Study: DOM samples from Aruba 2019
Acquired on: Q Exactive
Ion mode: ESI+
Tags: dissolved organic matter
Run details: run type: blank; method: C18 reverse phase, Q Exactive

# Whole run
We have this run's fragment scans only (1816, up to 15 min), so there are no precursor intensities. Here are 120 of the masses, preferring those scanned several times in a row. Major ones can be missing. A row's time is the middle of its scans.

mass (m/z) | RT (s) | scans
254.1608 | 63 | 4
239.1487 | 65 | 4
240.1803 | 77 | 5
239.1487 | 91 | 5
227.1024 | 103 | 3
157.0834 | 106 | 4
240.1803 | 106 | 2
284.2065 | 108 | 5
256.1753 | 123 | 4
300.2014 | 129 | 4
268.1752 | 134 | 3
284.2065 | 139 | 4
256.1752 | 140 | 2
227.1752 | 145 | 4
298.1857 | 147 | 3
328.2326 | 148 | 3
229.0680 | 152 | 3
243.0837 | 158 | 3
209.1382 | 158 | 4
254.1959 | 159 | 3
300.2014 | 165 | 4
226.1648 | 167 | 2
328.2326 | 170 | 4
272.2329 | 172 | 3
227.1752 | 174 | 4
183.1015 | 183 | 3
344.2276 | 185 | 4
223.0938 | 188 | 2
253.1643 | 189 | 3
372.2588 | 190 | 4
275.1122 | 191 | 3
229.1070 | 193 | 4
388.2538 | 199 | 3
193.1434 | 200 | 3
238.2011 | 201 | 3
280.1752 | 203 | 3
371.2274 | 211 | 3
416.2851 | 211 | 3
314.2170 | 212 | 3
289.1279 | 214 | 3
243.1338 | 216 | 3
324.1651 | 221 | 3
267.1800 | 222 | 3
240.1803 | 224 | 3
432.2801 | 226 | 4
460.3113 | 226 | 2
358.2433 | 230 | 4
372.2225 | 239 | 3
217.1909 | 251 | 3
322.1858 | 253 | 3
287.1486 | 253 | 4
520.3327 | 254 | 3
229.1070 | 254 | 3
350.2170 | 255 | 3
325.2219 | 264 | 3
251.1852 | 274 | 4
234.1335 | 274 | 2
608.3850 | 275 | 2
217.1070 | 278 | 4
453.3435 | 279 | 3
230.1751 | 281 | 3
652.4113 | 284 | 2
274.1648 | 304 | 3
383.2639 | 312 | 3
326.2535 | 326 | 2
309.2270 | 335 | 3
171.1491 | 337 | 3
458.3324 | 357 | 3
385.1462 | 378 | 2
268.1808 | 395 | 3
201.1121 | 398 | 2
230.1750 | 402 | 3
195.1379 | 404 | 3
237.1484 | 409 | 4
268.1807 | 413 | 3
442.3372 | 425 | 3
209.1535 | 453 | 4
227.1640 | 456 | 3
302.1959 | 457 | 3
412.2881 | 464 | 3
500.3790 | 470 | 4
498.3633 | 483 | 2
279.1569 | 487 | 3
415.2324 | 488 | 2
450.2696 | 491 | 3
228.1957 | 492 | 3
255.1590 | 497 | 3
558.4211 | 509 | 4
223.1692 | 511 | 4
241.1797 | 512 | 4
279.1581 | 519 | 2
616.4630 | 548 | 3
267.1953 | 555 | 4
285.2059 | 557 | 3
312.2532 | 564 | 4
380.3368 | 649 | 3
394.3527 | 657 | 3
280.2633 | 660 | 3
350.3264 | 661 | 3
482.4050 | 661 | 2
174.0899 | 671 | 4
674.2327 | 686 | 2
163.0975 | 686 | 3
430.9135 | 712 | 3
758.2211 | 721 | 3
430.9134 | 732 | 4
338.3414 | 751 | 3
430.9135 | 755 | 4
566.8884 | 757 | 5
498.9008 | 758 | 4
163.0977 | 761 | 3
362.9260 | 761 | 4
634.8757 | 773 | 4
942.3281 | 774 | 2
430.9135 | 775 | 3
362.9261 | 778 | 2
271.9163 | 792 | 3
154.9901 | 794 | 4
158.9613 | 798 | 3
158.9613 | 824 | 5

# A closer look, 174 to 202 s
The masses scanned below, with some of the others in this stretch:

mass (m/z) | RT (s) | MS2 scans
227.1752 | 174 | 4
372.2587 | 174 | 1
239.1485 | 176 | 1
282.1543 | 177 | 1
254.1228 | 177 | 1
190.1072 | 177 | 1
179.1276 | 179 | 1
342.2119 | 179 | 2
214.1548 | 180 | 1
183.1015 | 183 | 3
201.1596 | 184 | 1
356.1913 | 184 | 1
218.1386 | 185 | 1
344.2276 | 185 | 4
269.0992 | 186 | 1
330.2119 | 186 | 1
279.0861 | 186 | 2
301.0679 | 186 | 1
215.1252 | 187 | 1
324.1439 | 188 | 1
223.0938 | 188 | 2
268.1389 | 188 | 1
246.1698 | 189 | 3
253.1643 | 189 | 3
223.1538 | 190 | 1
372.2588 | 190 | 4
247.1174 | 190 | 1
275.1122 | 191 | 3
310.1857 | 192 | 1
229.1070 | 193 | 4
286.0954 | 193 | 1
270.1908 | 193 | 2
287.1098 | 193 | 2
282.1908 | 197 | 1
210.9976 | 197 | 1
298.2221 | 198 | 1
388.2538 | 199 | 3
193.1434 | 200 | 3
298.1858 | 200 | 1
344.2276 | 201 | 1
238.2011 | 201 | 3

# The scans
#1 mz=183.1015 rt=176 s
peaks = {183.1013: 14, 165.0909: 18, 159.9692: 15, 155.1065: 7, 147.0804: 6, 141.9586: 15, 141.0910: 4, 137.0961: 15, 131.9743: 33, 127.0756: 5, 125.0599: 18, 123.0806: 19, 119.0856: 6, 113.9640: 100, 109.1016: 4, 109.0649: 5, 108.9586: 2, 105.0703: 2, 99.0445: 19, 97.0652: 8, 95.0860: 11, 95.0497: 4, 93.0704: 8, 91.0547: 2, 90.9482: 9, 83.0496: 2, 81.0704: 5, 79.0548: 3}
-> Likely formula C10H14O3 ([M+H]+, ion C10H15O3+). Some main peaks are unassigned, so the spectrum may be mixed.

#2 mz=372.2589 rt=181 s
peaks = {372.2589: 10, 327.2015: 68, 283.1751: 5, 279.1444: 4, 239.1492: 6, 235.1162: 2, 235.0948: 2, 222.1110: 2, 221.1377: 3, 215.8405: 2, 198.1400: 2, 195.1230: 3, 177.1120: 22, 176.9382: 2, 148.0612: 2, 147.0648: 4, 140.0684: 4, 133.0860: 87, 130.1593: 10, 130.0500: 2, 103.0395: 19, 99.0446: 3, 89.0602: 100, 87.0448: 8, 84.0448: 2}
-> Likely formula C16H34O8 ([M+NH4]+, ion C16H38NO8+).
Peaks: 372.2589 precursor | 327.2015 C14H31O8+ | 283.1751 C12H27O7+ | 239.1492 C10H23O6+ | 177.1120 C8H17O4+ | 133.0860 C6H13O3+ | 103.0395 C4H7O3+ | 89.0602 C4H9O2+ | 87.0448 C4H7O2+

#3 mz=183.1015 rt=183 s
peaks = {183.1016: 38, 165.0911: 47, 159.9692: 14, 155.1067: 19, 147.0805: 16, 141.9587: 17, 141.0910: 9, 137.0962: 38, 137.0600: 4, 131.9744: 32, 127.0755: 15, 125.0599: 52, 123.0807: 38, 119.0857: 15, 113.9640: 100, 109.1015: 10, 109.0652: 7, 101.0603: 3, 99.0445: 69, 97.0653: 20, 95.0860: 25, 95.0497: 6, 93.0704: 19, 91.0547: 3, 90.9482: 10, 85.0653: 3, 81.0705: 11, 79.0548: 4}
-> The ion is C10H15O3+. Possibly formed in the source.
Peaks: 183.1016 precursor | 165.0911 C10H13O2+ | 155.1067 C9H15O2+ | 147.0805 C10H11O+ | 141.0910 C8H13O2+ | 137.0962 C9H13O+ | 127.0755 C7H11O2+ | 125.0599 C7H9O2+ | 123.0807 C8H11O+ | 119.0857 C9H11+ | 109.1015 C8H13+ | 109.0652 C7H9O+ | 99.0445 C5H7O2+ | 97.0653 C6H9O+ | 95.0860 C7H11+ | 95.0497 C6H7O+ | 93.0704 C7H9+ | 81.0705 C6H9+ | 79.0548 C6H7+

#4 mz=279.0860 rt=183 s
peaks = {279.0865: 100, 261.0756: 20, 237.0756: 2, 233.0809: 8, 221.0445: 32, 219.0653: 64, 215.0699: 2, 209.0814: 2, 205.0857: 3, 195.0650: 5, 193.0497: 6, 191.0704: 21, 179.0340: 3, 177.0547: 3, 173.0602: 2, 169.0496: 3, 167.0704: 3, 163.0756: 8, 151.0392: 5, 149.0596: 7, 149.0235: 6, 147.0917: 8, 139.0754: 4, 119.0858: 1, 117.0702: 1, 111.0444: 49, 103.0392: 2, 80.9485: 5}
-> The ion is C14H15O6+.
Peaks: 279.0865 precursor | 261.0756 C14H13O5+ | 233.0809 C13H13O4+ | 221.0445 C11H9O5+ | 219.0653 C12H11O4+ | 205.0857 C12H13O3+ | 195.0650 C10H11O4+ | 193.0497 C10H9O4+ | 191.0704 C11H11O3+ | 179.0340 C9H7O4+ | 177.0547 C10H9O3+ | 169.0496 C8H9O4+ | 163.0756 C10H11O2+ | 151.0392 C8H7O3+ | 149.0596 C9H9O2+ | 149.0235 C8H5O3+ | 139.0754 C8H11O2+ | 111.0444 C6H7O2+

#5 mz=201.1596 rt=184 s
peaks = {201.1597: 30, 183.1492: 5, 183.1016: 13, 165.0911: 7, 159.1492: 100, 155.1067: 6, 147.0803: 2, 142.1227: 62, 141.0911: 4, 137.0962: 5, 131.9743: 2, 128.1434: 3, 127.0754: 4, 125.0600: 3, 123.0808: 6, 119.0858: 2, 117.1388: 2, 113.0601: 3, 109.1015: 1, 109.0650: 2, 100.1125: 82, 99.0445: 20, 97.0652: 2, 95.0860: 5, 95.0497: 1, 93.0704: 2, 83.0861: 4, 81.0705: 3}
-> [M+H]+ of C10H20N2O2. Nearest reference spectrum N,n'-diacetyl-1,6-diaminohexane, CC(=O)NCCCCCCNC(C)=O; the fit is partial, so an isomer is as likely.
Peaks: 201.1597 precursor | 183.1492 C10H19N2O+ | 159.1492 C8H19N2O+ | 142.1227 C8H16NO+ | 117.1388 C6H17N2+ | 100.1125 C6H14N+ | 83.0861 C6H11+

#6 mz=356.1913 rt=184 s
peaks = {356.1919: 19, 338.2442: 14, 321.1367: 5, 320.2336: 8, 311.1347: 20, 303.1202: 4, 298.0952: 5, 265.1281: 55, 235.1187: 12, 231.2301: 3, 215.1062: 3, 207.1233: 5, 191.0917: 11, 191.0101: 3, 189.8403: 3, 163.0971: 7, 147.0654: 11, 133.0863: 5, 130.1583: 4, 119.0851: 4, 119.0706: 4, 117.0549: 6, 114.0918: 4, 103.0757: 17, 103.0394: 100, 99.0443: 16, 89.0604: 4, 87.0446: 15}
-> [M+NH4]+ of C14H26O9; best candidate, uncertain: CCOC(=O)COCCOCCOCCOCCOCC(=O)O. Class: Carboxylic acids and derivatives.
Peaks: 356.1919 precursor | 311.1347 C12H23O9+ | 265.1281 C11H21O7+ | 235.1187 C10H19O6+ | 207.1233 C9H19O5+ | 191.0917 C8H15O5+ | 163.0971 C7H15O4+ | 147.0654 C6H11O4+ | 133.0863 C6H13O3+ | 119.0706 C5H11O3+ | 117.0549 C5H9O3+ | 103.0757 C5H11O2+ | 103.0394 C4H7O3+ | 99.0443 C5H7O2+ | 87.0446 C4H7O2+
Ranked candidates for C14H26O9 [M+NH4]+: CCOC(=O)COCCOCCOCCOCCOCC(=O)O (0.68) | something else (0.32)

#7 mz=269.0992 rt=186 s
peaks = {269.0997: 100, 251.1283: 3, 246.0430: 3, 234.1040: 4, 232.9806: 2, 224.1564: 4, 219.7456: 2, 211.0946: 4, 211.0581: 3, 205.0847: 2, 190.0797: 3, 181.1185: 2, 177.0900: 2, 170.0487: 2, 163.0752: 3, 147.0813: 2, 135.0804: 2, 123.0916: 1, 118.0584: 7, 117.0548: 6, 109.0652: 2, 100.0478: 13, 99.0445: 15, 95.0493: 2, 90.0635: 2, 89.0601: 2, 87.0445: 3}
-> Precursor loses CH2O2 + H2O to 205.0847. By mass alone: 123.0916 C7H11N2+, 117.0548 C5H9O3+, 109.0652 C7H9O+, 99.0445 C5H7O2+, 95.0493 C6H7O+, 89.0601 C4H9O2+, 87.0445 C4H7O2+. No formula scored well. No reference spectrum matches.

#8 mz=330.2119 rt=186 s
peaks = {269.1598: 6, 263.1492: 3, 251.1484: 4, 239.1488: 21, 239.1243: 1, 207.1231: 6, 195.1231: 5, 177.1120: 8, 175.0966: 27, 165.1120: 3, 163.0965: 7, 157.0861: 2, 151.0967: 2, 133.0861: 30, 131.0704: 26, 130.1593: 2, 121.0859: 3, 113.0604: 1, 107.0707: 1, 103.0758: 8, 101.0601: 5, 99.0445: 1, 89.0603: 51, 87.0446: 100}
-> Likely formula C13H28O8 ([M+NH4]+, ion C13H32NO8+). Class: Organooxygen compounds.
Peaks: 269.1598 C11H25O7+ | 239.1488 C10H23O6+ | 195.1231 C8H19O5+ | 177.1120 C8H17O4+ | 175.0966 C8H15O4+ | 163.0965 C7H15O4+ | 133.0861 C6H13O3+ | 131.0704 C6H11O3+ | 103.0758 C5H11O2+ | 101.0601 C5H9O2+ | 89.0603 C4H9O2+ | 87.0446 C4H7O2+
Ranked candidates for C13H28O8 [M+NH4]+: OCCOCCOCCOCCOCCOCC(O)CO (0.06) | COC(O)COCCOCCOCCOCCOCCO (0.05) | something else (0.89)

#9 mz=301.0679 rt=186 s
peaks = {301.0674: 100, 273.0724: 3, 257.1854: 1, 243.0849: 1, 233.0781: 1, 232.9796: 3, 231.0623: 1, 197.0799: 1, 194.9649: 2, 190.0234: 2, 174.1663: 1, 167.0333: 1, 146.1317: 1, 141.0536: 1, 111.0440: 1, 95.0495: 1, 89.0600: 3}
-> Tentative composition C14H14NaO6+. This ion alone may not settle the call.

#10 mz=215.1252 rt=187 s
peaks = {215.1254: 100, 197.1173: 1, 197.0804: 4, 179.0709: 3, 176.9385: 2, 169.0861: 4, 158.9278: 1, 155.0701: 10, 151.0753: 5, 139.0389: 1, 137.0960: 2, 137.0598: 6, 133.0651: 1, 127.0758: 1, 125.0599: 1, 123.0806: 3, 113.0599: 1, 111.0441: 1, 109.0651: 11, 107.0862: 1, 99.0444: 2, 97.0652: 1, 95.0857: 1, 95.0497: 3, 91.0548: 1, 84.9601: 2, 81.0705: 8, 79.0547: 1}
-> Tentative composition C9H20NaO4+. This ion alone may not settle the call.

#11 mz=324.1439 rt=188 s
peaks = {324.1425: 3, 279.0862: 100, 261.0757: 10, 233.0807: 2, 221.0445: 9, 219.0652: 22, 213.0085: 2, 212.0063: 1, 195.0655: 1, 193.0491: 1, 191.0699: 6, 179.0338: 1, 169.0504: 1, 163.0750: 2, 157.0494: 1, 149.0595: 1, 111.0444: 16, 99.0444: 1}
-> Tentative composition C16H22NO6+.
Peaks: 324.1425 precursor | 279.0862 C14H15O6+ | 261.0757 C14H13O5+ | 221.0445 C11H9O5+ | 219.0652 C12H11O4+ | 191.0699 C11H11O3+ | 111.0444 C6H7O2+

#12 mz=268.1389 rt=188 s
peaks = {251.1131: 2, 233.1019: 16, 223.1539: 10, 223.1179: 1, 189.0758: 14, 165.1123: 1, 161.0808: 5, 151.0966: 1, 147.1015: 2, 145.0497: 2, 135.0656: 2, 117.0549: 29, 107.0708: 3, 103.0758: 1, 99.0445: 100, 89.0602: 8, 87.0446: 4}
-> Likely formula C10H18O7 ([M+NH4]+, ion C10H22NO7+).
Peaks: 233.1019 C10H17O6+ | 189.0758 C8H13O5+ | 161.0808 C7H13O4+ | 117.0549 C5H9O3+ | 99.0445 C5H7O2+ | 89.0602 C4H9O2+
Ranked candidates for C10H18O7 [M+NH4]+: O=C(CCOCCC(=O)OCCO)OCCO (0.17) | 3-[2-[2-(2-carboxyethoxy)ethoxy]ethoxy]propanoic acid, O=C(O)CCOCCOCCOCCC(=O)O (0.09) | something else (0.74)

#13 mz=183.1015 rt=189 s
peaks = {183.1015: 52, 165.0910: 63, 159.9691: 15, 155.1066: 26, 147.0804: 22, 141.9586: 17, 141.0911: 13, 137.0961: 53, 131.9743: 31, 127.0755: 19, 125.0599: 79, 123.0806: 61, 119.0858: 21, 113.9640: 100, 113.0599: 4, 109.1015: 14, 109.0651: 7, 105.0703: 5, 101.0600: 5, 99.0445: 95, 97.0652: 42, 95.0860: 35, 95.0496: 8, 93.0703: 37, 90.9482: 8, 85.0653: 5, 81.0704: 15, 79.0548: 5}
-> The ion is C10H15O3+. Possibly formed in the source.
Peaks: 183.1015 precursor | 165.0910 C10H13O2+ | 155.1066 C9H15O2+ | 147.0804 C10H11O+ | 141.0911 C8H13O2+ | 137.0961 C9H13O+ | 127.0755 C7H11O2+ | 125.0599 C7H9O2+ | 123.0806 C8H11O+ | 119.0858 C9H11+ | 113.0599 C6H9O2+ | 109.1015 C8H13+ | 109.0651 C7H9O+ | 105.0703 C8H9+ | 101.0600 C5H9O2+ | 99.0445 C5H7O2+ | 97.0652 C6H9O+ | 95.0860 C7H11+ | 95.0496 C6H7O+ | 93.0703 C7H9+ | 85.0653 C5H9O+ | 81.0704 C6H9+ | 79.0548 C6H7+

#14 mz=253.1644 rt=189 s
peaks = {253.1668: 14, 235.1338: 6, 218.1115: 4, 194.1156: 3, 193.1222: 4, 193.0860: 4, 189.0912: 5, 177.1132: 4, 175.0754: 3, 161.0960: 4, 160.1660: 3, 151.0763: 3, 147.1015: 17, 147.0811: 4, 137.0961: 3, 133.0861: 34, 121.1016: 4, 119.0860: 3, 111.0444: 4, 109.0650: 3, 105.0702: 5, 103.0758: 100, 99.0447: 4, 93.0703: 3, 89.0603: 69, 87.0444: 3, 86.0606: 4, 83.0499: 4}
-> [M+H]+ of C11H24O6, probably 2,5,8,11,14-Pentaoxahexadecan-16-ol, COCCOCCOCCOCCOCCO. Class: Organooxygen compounds.
Peaks: 253.1668 precursor | 147.1015 C7H15O3+ | 133.0861 C6H13O3+ | 121.1016 C9H13+ | 105.0702 C8H9+ | 103.0758 C5H11O2+ | 99.0447 C5H7O2+ | 89.0603 C4H9O2+ | 83.0499 C5H7O+
Ranked candidates for C11H24O6 [M+H]+: 2,5,8,11,14-Pentaoxahexadecan-16-ol, COCCOCCOCCOCCOCCO (0.81) | something else (0.19)

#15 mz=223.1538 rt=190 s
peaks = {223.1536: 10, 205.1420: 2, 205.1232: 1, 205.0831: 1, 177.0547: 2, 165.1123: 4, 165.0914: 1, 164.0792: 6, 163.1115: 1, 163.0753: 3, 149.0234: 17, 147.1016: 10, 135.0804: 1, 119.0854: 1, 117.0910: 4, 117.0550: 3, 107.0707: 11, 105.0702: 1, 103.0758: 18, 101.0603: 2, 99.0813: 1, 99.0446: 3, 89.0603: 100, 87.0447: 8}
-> Likely formula C10H22O5 ([M+H]+, ion C10H23O5+).
Peaks: 223.1536 precursor | 147.1016 C7H15O3+ | 117.0910 C6H13O2+ | 107.0707 C4H11O3+ | 103.0758 C5H11O2+ | 89.0603 C4H9O2+ | 87.0447 C4H7O2+
Ranked candidates for C10H22O5 [M+H]+: CC(O)COC(C)COCCOCCO (in silico) (0.08) | 2-[2-[2-(2-hydroxyethoxy)ethoxy]propoxy]propan-1-ol, CC(CO)OCC(C)OCCOCCO (0.05) | CC(O)COCC(C)OCCOCCO (in silico) (0.04) | something else (0.83)

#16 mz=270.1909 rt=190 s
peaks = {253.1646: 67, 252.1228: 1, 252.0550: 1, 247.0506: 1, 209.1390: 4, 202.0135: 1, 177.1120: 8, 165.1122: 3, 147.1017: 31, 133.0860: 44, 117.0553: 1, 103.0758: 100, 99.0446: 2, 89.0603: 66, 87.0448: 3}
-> Elutes with scan 14, and together they fit one molecule, C11H24O6, as [M+H]+ there and [M+NH4]+ here. 2,5,8,11,14-Pentaoxahexadecan-16-ol, COCCOCCOCCOCCOCCO; C11H24O6, [M+NH4]+. No standard was run.
Peaks: 253.1646 C11H25O6+ | 209.1390 C9H21O5+ | 177.1120 C8H17O4+ | 147.1017 C7H15O3+ | 133.0860 C6H13O3+ | 103.0758 C5H11O2+ | 89.0603 C4H9O2+
Ranked candidates for C11H24O6 [M+NH4]+: 2,5,8,11,14-Pentaoxahexadecan-16-ol, COCCOCCOCCOCCOCCO (0.95) | something else (0.05)

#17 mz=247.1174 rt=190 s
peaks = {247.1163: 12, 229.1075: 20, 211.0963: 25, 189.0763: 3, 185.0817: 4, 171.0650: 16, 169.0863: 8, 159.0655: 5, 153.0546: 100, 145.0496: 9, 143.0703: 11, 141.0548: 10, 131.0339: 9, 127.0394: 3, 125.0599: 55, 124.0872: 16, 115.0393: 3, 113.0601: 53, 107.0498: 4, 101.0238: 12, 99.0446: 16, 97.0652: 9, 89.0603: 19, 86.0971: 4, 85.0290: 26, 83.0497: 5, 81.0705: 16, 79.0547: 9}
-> The ion is C11H19O6+.
Peaks: 247.1163 precursor | 229.1075 C11H17O5+ | 211.0963 C11H15O4+ | 171.0650 C8H11O4+ | 169.0863 C9H13O3+ | 159.0655 C7H11O4+ | 153.0546 C8H9O3+ | 145.0496 C6H9O4+ | 143.0703 C7H11O3+ | 141.0548 C7H9O3+ | 131.0339 C5H7O4+ | 125.0599 C7H9O2+ | 113.0601 C6H9O2+ | 107.0498 C7H7O+ | 101.0238 C4H5O3+ | 99.0446 C5H7O2+ | 97.0652 C6H9O+ | 89.0603 C4H9O2+ | 85.0290 C4H5O2+ | 83.0497 C5H7O+ | 81.0705 C6H9+ | 79.0547 C6H7+

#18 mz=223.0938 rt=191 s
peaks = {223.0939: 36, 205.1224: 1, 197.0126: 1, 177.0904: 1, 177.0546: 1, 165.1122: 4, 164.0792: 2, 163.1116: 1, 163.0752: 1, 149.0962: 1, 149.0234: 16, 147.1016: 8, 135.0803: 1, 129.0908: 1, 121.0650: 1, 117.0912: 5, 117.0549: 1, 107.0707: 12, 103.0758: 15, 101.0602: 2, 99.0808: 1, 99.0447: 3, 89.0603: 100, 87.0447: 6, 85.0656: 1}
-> Tentative composition C10H16NaO4+.
Peaks: 223.0939 precursor | 147.1016 C7H15O3+ | 117.0912 C6H13O2+ | 107.0707 C4H11O3+ | 103.0758 C5H11O2+ | 89.0603 C4H9O2+ | 87.0447 C4H7O2+

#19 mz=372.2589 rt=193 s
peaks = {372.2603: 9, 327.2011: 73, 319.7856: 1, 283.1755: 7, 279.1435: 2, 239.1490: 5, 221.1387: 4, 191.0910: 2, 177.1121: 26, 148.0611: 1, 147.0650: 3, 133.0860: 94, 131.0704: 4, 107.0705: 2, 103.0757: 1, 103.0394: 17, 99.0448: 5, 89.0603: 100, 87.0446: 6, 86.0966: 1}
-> Likely formula C16H34O8 ([M+NH4]+, ion C16H38NO8+). Class: Organooxygen compounds.
Peaks: 372.2603 precursor | 327.2011 C14H31O8+ | 283.1755 C12H27O7+ | 239.1490 C10H23O6+ | 177.1121 C8H17O4+ | 133.0860 C6H13O3+ | 131.0704 C6H11O3+ | 103.0394 C4H7O3+ | 99.0448 C5H7O2+ | 89.0603 C4H9O2+ | 87.0446 C4H7O2+

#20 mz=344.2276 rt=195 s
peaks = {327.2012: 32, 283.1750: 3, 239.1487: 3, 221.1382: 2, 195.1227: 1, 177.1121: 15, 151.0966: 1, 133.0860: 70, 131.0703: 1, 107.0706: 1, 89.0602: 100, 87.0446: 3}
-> heptaethylene glycol, OCCOCCOCCOCCOCCOCCOCCO; C14H30O8, [M+NH4]+. No standard was run.
Peaks: 327.2012 C14H31O8+ | 177.1121 C8H17O4+ | 133.0860 C6H13O3+ | 89.0602 C4H9O2+
Ranked candidates for C14H30O8 [M+NH4]+: heptaethylene glycol, OCCOCCOCCOCCOCCOCCOCCO (0.96) | something else (0.04)

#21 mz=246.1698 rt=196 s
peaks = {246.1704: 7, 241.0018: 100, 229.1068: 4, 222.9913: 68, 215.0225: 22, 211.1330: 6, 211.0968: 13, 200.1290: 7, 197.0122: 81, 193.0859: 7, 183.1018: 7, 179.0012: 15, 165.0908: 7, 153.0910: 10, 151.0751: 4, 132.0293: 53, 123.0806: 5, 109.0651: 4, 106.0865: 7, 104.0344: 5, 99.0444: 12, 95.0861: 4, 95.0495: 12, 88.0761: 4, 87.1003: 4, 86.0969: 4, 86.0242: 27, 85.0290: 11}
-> Tentative composition C12H24NO4+. Some main peaks are unassigned, so the spectrum may be mixed.

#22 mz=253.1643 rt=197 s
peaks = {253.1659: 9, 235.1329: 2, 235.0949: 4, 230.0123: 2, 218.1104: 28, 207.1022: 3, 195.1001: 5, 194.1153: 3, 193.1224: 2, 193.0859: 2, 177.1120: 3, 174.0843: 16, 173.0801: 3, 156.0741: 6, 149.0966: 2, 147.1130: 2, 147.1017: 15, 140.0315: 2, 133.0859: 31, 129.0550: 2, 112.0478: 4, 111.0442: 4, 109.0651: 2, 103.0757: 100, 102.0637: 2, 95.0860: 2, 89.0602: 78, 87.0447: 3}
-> Likely formula C11H24O6 ([M+H]+, ion C11H25O6+).
Peaks: 253.1659 precursor | 147.1017 C7H15O3+ | 133.0859 C6H13O3+ | 111.0442 C6H7O2+ | 103.0757 C5H11O2+ | 89.0602 C4H9O2+
Ranked candidates for C11H24O6 [M+H]+: 2,5,8,11,14-Pentaoxahexadecan-16-ol, COCCOCCOCCOCCOCCO (0.16) | something else (0.84)

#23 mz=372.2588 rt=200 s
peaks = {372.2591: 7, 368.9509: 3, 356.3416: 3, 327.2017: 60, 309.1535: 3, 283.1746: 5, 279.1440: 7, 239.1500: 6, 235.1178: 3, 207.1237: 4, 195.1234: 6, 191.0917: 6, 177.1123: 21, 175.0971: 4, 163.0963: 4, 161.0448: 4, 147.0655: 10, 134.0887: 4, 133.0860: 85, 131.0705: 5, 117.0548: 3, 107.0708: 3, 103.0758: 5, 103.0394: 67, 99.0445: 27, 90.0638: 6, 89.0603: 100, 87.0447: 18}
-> Likely formula C16H34O8 ([M+NH4]+, ion C16H38NO8+).
Peaks: 372.2591 precursor | 327.2017 C14H31O8+ | 239.1500 C10H23O6+ | 195.1234 C8H19O5+ | 191.0917 C8H15O5+ | 177.1123 C8H17O4+ | 175.0971 C8H15O4+ | 161.0448 C6H9O5+ | 147.0655 C6H11O4+ | 133.0860 C6H13O3+ | 131.0705 C6H11O3+ | 103.0758 C5H11O2+ | 103.0394 C4H7O3+ | 99.0445 C5H7O2+ | 89.0603 C4H9O2+ | 87.0447 C4H7O2+
Ranked candidates for C16H34O8 [M+NH4]+: CCOCCOCCOCCOCCOCCOCCOCCO (0.13) | something else (0.87)

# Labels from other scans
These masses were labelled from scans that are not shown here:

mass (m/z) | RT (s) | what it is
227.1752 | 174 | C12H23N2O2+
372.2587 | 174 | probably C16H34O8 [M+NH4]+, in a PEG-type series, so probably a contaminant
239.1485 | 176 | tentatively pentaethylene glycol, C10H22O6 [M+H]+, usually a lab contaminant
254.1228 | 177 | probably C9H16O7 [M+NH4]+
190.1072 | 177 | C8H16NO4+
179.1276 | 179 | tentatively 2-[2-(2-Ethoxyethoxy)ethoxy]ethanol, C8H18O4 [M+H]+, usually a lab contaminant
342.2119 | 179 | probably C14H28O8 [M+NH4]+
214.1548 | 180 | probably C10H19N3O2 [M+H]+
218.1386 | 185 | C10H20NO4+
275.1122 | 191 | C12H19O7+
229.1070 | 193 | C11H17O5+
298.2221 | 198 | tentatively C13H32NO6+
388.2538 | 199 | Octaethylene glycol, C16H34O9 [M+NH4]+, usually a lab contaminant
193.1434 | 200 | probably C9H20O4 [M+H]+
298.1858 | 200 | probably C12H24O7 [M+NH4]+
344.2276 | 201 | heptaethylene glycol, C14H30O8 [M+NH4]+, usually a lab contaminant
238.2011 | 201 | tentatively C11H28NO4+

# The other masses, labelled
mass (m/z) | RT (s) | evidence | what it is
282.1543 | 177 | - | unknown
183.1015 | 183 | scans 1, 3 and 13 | probably C10H14O3 [M+H]+ (the spectrum may be mixed)
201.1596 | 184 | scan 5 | tentatively N,n'-diacetyl-1,6-diaminohexane or an isomer, C10H20N2O2 [M+H]+
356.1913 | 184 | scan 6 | tentatively CCOC(=O)COCCOCCOCCOCCOCC(=O)O, C14H26O9 [M+NH4]+, usually a lab contaminant
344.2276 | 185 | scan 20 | heptaethylene glycol, C14H30O8 [M+NH4]+, usually a lab contaminant
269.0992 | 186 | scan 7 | unknown
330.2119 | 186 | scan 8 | probably C13H28O8 [M+NH4]+
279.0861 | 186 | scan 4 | C14H15O6+
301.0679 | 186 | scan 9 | tentatively C14H14NaO6+
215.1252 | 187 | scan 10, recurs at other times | tentatively C9H20NaO4+ (perhaps background, or a peak's tail)
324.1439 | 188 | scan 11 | tentatively C16H22NO6+
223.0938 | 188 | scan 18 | tentatively C10H16NaO4+
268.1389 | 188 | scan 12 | probably C10H18O7 [M+NH4]+
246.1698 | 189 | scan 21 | tentatively C12H24NO4+ (the spectrum may be mixed)
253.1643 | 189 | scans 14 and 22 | likely 2,5,8,11,14-Pentaoxahexadecan-16-ol, C11H24O6 [M+H]+, usually a lab contaminant
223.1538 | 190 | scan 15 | probably C10H22O5 [M+H]+
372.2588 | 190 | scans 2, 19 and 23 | probably C16H34O8 [M+NH4]+, in a PEG-type series, so probably a contaminant
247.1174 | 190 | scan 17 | C11H19O6+
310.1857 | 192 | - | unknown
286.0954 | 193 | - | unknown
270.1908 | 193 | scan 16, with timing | probably [M+NH4]+ of the molecule that gives 253.1643 (likely 2,5,8,11,14-Pentaoxahexadecan-16-ol), usually a lab contaminant
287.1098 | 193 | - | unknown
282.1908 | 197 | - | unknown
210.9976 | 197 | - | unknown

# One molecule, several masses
- At 189 s, 2 masses probably come from one molecule, likely 2,5,8,11,14-Pentaoxahexadecan-16-ol (C11H24O6), usually a lab contaminant: 253.1643 [M+H]+ and 270.1908 [M+NH4]+.